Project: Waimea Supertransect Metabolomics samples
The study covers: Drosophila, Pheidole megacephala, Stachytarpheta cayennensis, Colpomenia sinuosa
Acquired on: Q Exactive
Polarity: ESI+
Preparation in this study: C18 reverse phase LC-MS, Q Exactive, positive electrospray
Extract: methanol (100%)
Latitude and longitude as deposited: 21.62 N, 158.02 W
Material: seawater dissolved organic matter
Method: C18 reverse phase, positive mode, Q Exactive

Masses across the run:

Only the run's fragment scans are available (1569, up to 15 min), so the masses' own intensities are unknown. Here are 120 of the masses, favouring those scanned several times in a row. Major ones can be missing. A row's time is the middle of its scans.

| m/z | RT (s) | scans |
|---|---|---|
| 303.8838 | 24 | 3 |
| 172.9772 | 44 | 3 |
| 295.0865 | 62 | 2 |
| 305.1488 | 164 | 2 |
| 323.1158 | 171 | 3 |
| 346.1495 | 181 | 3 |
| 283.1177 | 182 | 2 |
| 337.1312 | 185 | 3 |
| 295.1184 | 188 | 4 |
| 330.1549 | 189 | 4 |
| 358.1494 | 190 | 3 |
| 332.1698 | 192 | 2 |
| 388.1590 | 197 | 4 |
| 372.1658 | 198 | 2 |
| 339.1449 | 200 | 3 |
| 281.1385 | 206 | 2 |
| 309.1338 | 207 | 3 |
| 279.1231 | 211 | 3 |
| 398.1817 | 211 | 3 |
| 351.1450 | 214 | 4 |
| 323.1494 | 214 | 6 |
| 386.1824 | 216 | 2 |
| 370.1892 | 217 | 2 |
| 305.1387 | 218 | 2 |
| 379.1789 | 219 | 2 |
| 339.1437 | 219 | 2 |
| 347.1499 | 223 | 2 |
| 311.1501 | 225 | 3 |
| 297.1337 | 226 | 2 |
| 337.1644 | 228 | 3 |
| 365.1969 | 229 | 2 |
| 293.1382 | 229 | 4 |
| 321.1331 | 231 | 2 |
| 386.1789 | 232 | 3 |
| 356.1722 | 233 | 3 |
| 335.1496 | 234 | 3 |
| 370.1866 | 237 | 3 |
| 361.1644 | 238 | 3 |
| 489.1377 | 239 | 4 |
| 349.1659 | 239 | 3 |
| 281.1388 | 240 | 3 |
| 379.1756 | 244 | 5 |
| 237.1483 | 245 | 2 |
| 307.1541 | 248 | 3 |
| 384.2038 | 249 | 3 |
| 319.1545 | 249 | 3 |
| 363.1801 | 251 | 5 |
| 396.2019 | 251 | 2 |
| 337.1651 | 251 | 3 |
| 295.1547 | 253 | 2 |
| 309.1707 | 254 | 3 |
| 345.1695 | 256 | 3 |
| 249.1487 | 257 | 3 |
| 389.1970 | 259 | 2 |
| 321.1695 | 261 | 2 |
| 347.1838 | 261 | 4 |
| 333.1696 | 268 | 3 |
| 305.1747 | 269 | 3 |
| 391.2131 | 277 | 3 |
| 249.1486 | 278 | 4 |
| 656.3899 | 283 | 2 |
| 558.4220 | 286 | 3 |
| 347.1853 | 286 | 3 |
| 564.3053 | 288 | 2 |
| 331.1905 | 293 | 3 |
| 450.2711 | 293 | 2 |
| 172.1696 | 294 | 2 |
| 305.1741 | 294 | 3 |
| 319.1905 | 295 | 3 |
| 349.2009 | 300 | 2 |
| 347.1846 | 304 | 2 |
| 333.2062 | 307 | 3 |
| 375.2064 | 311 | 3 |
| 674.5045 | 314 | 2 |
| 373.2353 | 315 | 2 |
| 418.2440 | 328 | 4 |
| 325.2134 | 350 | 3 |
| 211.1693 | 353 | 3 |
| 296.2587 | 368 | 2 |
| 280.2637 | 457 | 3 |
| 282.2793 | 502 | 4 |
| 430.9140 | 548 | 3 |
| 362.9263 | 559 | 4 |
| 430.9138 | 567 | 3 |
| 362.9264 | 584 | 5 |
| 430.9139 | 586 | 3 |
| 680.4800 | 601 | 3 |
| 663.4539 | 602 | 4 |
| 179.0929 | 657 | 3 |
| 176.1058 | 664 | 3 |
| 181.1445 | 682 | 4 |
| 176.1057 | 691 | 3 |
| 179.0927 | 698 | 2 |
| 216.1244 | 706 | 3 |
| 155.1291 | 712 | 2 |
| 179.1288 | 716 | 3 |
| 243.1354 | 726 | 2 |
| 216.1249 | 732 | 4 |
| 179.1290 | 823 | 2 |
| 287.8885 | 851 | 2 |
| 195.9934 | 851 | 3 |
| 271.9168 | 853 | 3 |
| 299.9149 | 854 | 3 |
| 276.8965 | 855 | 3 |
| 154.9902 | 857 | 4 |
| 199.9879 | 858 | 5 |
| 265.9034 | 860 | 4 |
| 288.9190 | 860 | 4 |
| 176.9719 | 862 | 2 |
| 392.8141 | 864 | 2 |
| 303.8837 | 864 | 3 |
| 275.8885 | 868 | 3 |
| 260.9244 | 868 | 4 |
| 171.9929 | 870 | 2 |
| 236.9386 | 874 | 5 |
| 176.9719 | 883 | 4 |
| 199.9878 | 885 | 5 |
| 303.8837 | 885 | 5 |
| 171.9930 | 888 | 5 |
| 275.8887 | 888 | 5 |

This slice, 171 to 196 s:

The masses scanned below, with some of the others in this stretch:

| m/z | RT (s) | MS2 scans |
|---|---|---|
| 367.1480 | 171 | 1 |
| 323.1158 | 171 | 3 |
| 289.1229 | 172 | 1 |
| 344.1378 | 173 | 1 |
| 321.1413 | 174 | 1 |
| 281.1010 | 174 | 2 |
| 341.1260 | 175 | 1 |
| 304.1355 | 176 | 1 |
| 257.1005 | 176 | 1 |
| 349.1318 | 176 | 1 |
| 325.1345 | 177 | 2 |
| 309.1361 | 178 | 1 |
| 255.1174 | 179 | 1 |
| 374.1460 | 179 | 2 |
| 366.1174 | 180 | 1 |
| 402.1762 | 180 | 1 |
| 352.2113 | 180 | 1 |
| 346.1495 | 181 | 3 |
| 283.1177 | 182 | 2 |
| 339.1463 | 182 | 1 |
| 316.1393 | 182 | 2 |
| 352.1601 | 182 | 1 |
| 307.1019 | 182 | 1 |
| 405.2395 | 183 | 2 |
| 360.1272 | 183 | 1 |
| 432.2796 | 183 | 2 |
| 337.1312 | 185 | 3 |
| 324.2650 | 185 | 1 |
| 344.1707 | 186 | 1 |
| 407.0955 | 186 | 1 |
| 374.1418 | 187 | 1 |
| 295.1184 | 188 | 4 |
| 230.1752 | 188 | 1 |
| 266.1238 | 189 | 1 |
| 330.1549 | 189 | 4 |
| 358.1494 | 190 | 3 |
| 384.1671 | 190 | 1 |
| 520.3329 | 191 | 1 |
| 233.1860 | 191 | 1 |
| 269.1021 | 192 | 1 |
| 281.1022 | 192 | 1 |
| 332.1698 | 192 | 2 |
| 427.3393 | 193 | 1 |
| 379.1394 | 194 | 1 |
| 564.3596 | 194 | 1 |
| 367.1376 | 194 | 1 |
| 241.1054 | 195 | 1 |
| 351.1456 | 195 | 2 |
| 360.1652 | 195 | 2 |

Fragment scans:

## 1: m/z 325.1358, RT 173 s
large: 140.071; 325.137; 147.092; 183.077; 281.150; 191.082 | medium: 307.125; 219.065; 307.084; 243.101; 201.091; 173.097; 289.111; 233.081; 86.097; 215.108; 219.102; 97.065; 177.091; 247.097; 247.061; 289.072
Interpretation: Mass differences fit H2O to 307.125. Fragments with one fitting formula: 147.092 C9H11N2+, 97.065 C6H9O+, 86.097 C5H12N+. Formula candidates: C13H22N2NaO6+ 0.12. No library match.

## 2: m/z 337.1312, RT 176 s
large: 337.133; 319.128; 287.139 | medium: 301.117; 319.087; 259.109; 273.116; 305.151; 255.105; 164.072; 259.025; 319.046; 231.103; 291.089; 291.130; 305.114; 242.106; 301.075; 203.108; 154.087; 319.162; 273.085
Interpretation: Mass differences fit C2H6O to 291.089, CH2O2 + H2O to 273.116. Fragments with one fitting formula: 154.087 C8H12NO2+. No confident formula. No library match.

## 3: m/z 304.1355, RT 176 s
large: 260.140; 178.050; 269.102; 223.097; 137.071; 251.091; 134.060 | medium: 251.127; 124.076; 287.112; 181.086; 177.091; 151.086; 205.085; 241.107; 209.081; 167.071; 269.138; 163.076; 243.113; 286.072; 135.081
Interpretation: Likely metal adduct ion. (p = 0.51)

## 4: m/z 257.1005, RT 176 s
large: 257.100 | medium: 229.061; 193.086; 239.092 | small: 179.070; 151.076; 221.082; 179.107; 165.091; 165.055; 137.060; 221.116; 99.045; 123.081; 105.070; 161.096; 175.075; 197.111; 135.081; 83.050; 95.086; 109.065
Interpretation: Mass differences fit H2O to 239.092, CH2O2 + H2O to 193.086. Fragments with one fitting formula: 105.070 C8H9+, 99.045 C5H7O2+, 95.086 C7H11+, 83.050 C5H7O+. No confident formula. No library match.

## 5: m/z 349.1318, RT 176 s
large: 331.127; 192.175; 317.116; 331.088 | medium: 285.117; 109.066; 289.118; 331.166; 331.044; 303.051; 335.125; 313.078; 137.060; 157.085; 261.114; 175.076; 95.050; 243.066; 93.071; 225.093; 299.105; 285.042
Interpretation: Mass differences fit CH2O2 + H2O to 285.117. Fragments with one fitting formula: 109.066 C7H9O+, 95.050 C6H7O+, 93.071 C7H9+. No confident formula. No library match.

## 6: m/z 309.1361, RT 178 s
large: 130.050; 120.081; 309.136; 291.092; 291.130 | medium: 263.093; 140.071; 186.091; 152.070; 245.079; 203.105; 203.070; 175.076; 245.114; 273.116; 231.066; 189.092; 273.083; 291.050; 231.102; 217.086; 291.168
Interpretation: Mass differences fit 2 H2O to 273.116. Fragments with one fitting formula: 120.081 C8H10N+. Often a marker: 120.081 (phenylalanine immonium); isomers are possible. No confident formula. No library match.

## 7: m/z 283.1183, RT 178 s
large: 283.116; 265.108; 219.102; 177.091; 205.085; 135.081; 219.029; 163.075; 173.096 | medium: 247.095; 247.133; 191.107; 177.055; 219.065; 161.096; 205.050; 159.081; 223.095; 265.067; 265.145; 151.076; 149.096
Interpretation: Mass differences fit H2O to 265.108, C5H8O4 to 151.076. Formula candidates: C14H19O6+ 0.90; C15H15N4O2+ 0.09. Top candidate: [M+H]+ of C14H18O6. If C14H19O6+: assigned product ions: 265.108 C14H17O5+, 219.102 C13H15O3+, 177.091 C11H13O2+. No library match. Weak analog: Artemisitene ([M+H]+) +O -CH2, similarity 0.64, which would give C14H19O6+.

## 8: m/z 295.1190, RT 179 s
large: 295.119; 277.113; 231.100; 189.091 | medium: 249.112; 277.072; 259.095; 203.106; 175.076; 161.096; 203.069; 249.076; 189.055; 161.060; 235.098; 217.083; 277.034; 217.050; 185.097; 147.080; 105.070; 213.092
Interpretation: Likely calcium adduct ion: CaC12H24O4Na+. (p = 0.55)

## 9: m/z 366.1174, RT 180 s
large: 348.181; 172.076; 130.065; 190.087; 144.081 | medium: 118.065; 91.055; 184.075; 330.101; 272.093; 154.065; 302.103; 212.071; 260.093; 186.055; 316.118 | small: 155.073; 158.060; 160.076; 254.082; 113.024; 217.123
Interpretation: Mass differences fit CH2O2 + H2O to 302.103, C6H8O6 to 190.087, C6H12O6 to 186.055. Peaks explained: 190.087 C11H12NO2+, 172.076 C11H10NO+, 144.081 C10H10N+, 130.065 C9H8N+, 118.065 C8H8N+, 91.055 C7H7+. Ion C17H20NO8+, likely [M+H]+ of C17H19NO8; structure open. (p = 0.91)

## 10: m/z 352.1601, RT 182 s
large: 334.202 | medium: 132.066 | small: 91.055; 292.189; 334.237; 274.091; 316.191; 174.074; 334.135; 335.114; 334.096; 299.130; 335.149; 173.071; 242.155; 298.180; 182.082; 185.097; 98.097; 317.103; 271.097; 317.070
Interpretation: Composition C14H26NO9+; not identified further. This scan alone may not settle the call.

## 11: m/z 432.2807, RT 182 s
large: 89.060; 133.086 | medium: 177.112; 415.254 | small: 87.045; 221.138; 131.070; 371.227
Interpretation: Mass differences fit NH3 to 415.254. Fragment formulas: 133.086 C6H13O3+, 89.060 C4H9O2+. [M+NH4]+ of C18H38O10, probably Nonaethylene glycol, OCCOCCOCCOCCOCCOCCOCCOCCOCCO. (p = 0.88). Class: Organooxygen compounds.
Ranked candidates for C18H38O10 [M+NH4]+: Nonaethylene glycol, OCCOCCOCCOCCOCCOCCOCCOCCOCCO: 88%; none of these: 12%

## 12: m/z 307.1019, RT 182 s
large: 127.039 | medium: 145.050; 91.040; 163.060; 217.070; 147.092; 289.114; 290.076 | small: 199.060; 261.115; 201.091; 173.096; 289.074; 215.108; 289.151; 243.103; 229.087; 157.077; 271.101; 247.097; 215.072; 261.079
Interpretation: Mass differences fit C6H10O5 to 145.050, C6H12O6 to 127.039. Assigned ions: 145.050 C6H9O4+, 127.039 C6H7O3+. Best ion formula, uncertain: C12H19O9+. (p = 0.59)

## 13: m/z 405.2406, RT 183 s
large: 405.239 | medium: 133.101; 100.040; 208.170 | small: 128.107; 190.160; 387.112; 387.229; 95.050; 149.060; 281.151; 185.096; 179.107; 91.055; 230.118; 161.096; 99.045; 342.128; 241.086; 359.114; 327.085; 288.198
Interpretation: Fragment formulas: 387.229 C22H31N2O4+, 208.170 C13H22NO+, 190.160 C13H20N+, 133.101 C10H13+, 128.107 C7H14NO+, 100.040 C4H6NO2+. Best ion formula, uncertain: C22H33N2O5+. (p = 0.65)

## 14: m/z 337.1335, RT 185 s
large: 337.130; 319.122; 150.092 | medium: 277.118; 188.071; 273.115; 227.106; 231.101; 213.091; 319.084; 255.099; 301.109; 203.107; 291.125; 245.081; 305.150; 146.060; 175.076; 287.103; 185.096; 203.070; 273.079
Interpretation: Likely calcium adduct ion: CaC17H24NO2Na+. (p = 0.57)

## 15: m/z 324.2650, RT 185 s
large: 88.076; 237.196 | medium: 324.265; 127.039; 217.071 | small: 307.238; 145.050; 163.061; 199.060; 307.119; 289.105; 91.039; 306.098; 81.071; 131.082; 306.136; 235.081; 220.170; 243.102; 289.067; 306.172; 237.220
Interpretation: Assigned ions: 237.196 C14H25N2O+, 88.076 C4H10NO+. Ion C18H34N3O2+, likely [M+H]+ of C18H33N3O2; structure open. (p = 0.83)

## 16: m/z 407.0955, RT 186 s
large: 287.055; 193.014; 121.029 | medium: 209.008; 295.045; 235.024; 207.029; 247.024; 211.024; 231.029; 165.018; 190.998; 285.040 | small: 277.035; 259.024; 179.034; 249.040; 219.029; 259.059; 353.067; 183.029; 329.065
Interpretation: Likely metal adduct ion. (p = 0.67)

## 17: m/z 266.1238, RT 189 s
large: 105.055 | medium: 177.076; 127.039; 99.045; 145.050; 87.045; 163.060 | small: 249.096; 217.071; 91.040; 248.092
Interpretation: Fragment formulas: 177.076 C7H13O5+, 127.039 C6H7O3+, 105.055 C4H9O3+, 99.045 C5H7O2+. Composition C10H20NO7+; not identified further. (p = 1.00) Class: Carboxylic acids and derivatives.

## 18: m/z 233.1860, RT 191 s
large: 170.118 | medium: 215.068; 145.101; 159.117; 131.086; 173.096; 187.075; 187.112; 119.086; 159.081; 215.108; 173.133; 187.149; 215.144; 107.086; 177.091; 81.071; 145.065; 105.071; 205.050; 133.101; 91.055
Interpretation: Best ion formula, uncertain: C11H25N2O3+. This spectrum alone may not be enough to confirm it.

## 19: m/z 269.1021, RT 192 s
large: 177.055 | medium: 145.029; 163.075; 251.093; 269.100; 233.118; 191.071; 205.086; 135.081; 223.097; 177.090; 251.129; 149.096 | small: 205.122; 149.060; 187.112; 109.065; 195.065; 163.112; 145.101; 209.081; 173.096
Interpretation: Assigned ions: 251.093 C13H15O5+, 177.055 C10H9O3+, 163.075 C10H11O2+, 145.029 C9H5O2+. Composition C13H17O6+; not identified further. (p = 1.00) Class: Cinnamic acids and derivatives.

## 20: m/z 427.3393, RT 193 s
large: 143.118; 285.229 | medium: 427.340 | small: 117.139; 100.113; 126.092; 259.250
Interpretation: Fragment formulas: 285.229 C14H29N4O2+, 143.118 C7H15N2O+, 117.139 C6H17N2+, 100.113 C6H14N+. Best ion formula, uncertain: C21H43N6O3+. (p = 0.64).
Ranked candidates for C21H42N6O3 [M+H]+: O=C1NCCCCCCNC(=O)NCCCCCCNC(=O)NCCCCCCN1 (in silico): 14%; none of these: 86%

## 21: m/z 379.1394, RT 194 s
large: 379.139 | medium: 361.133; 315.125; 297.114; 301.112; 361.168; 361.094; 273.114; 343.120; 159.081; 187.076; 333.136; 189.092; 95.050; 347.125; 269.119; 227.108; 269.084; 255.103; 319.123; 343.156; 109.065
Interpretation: Mass differences fit 2 H2O to 343.120, CH2O2 to 333.136, CH2O2 + H2O to 315.125. Peaks explained: 343.120 C19H19O6+, 315.125 C18H19O5+, 297.114 C18H17O4+, 273.114 C16H17O4+. Composition C19H23O8+; not identified further. (p = 0.98)

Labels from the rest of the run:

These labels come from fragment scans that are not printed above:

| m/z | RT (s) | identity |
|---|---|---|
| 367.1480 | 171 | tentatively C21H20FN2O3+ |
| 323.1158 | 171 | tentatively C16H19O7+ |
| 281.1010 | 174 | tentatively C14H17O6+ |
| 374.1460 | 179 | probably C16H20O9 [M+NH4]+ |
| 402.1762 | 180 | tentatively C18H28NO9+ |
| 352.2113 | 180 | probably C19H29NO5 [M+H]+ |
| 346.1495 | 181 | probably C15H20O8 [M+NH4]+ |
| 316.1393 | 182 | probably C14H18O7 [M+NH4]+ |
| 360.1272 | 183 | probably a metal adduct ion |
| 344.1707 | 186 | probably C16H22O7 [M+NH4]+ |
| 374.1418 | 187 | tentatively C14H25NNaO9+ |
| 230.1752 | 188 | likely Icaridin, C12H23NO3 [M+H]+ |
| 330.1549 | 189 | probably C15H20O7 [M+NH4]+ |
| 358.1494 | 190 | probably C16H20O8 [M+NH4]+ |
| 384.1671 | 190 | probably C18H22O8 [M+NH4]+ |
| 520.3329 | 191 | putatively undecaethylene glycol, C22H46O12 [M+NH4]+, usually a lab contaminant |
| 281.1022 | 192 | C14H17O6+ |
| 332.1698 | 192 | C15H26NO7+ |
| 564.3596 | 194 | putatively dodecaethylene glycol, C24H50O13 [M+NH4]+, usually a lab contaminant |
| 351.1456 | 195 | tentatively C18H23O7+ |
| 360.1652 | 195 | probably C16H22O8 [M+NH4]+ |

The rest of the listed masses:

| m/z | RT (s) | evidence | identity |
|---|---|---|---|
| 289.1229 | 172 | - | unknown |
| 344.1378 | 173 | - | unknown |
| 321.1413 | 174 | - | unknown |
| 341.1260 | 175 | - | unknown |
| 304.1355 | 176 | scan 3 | probably a metal adduct ion |
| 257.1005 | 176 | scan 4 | unknown |
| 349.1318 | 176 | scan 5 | unknown |
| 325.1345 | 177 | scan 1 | unknown |
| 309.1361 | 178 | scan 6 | unknown |
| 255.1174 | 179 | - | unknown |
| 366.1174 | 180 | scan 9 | probably C17H19NO8 [M+H]+ |
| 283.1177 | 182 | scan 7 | unknown |
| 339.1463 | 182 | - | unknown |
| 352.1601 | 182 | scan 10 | probably C14H26NO9+ |
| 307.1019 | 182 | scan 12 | tentatively C12H19O9+ |
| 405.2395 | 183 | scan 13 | tentatively C22H33N2O5+ |
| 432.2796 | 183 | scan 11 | likely Nonaethylene glycol, C18H38O10 [M+NH4]+, usually a lab contaminant |
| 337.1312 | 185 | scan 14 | probably a calcium adduct ion |
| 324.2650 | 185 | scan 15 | probably C18H33N3O2 [M+H]+ |
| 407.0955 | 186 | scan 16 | probably a metal adduct ion |
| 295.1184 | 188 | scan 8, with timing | probably [M+H-H2O]+ of the molecule that gives 330.1549 (C15H20O7) |
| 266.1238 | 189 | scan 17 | C10H20NO7+ |
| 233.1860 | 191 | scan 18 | tentatively C11H25N2O3+ |
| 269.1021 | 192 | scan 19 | C13H17O6+ |
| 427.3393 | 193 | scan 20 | tentatively C21H43N6O3+ |
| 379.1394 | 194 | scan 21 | C19H23O8+ |
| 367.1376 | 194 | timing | probably [M+H]+ of the molecule that gives 384.1671 (C18H22O8) |
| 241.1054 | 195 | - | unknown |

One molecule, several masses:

- At 189 s, 2 masses probably come from one molecule, C15H20O7: 330.1549 [M+NH4]+ and 295.1184 [M+H-H2O]+.
- At 190 s, 2 masses probably come from one molecule, C18H22O8: 384.1671 [M+NH4]+ and 367.1376 [M+H]+.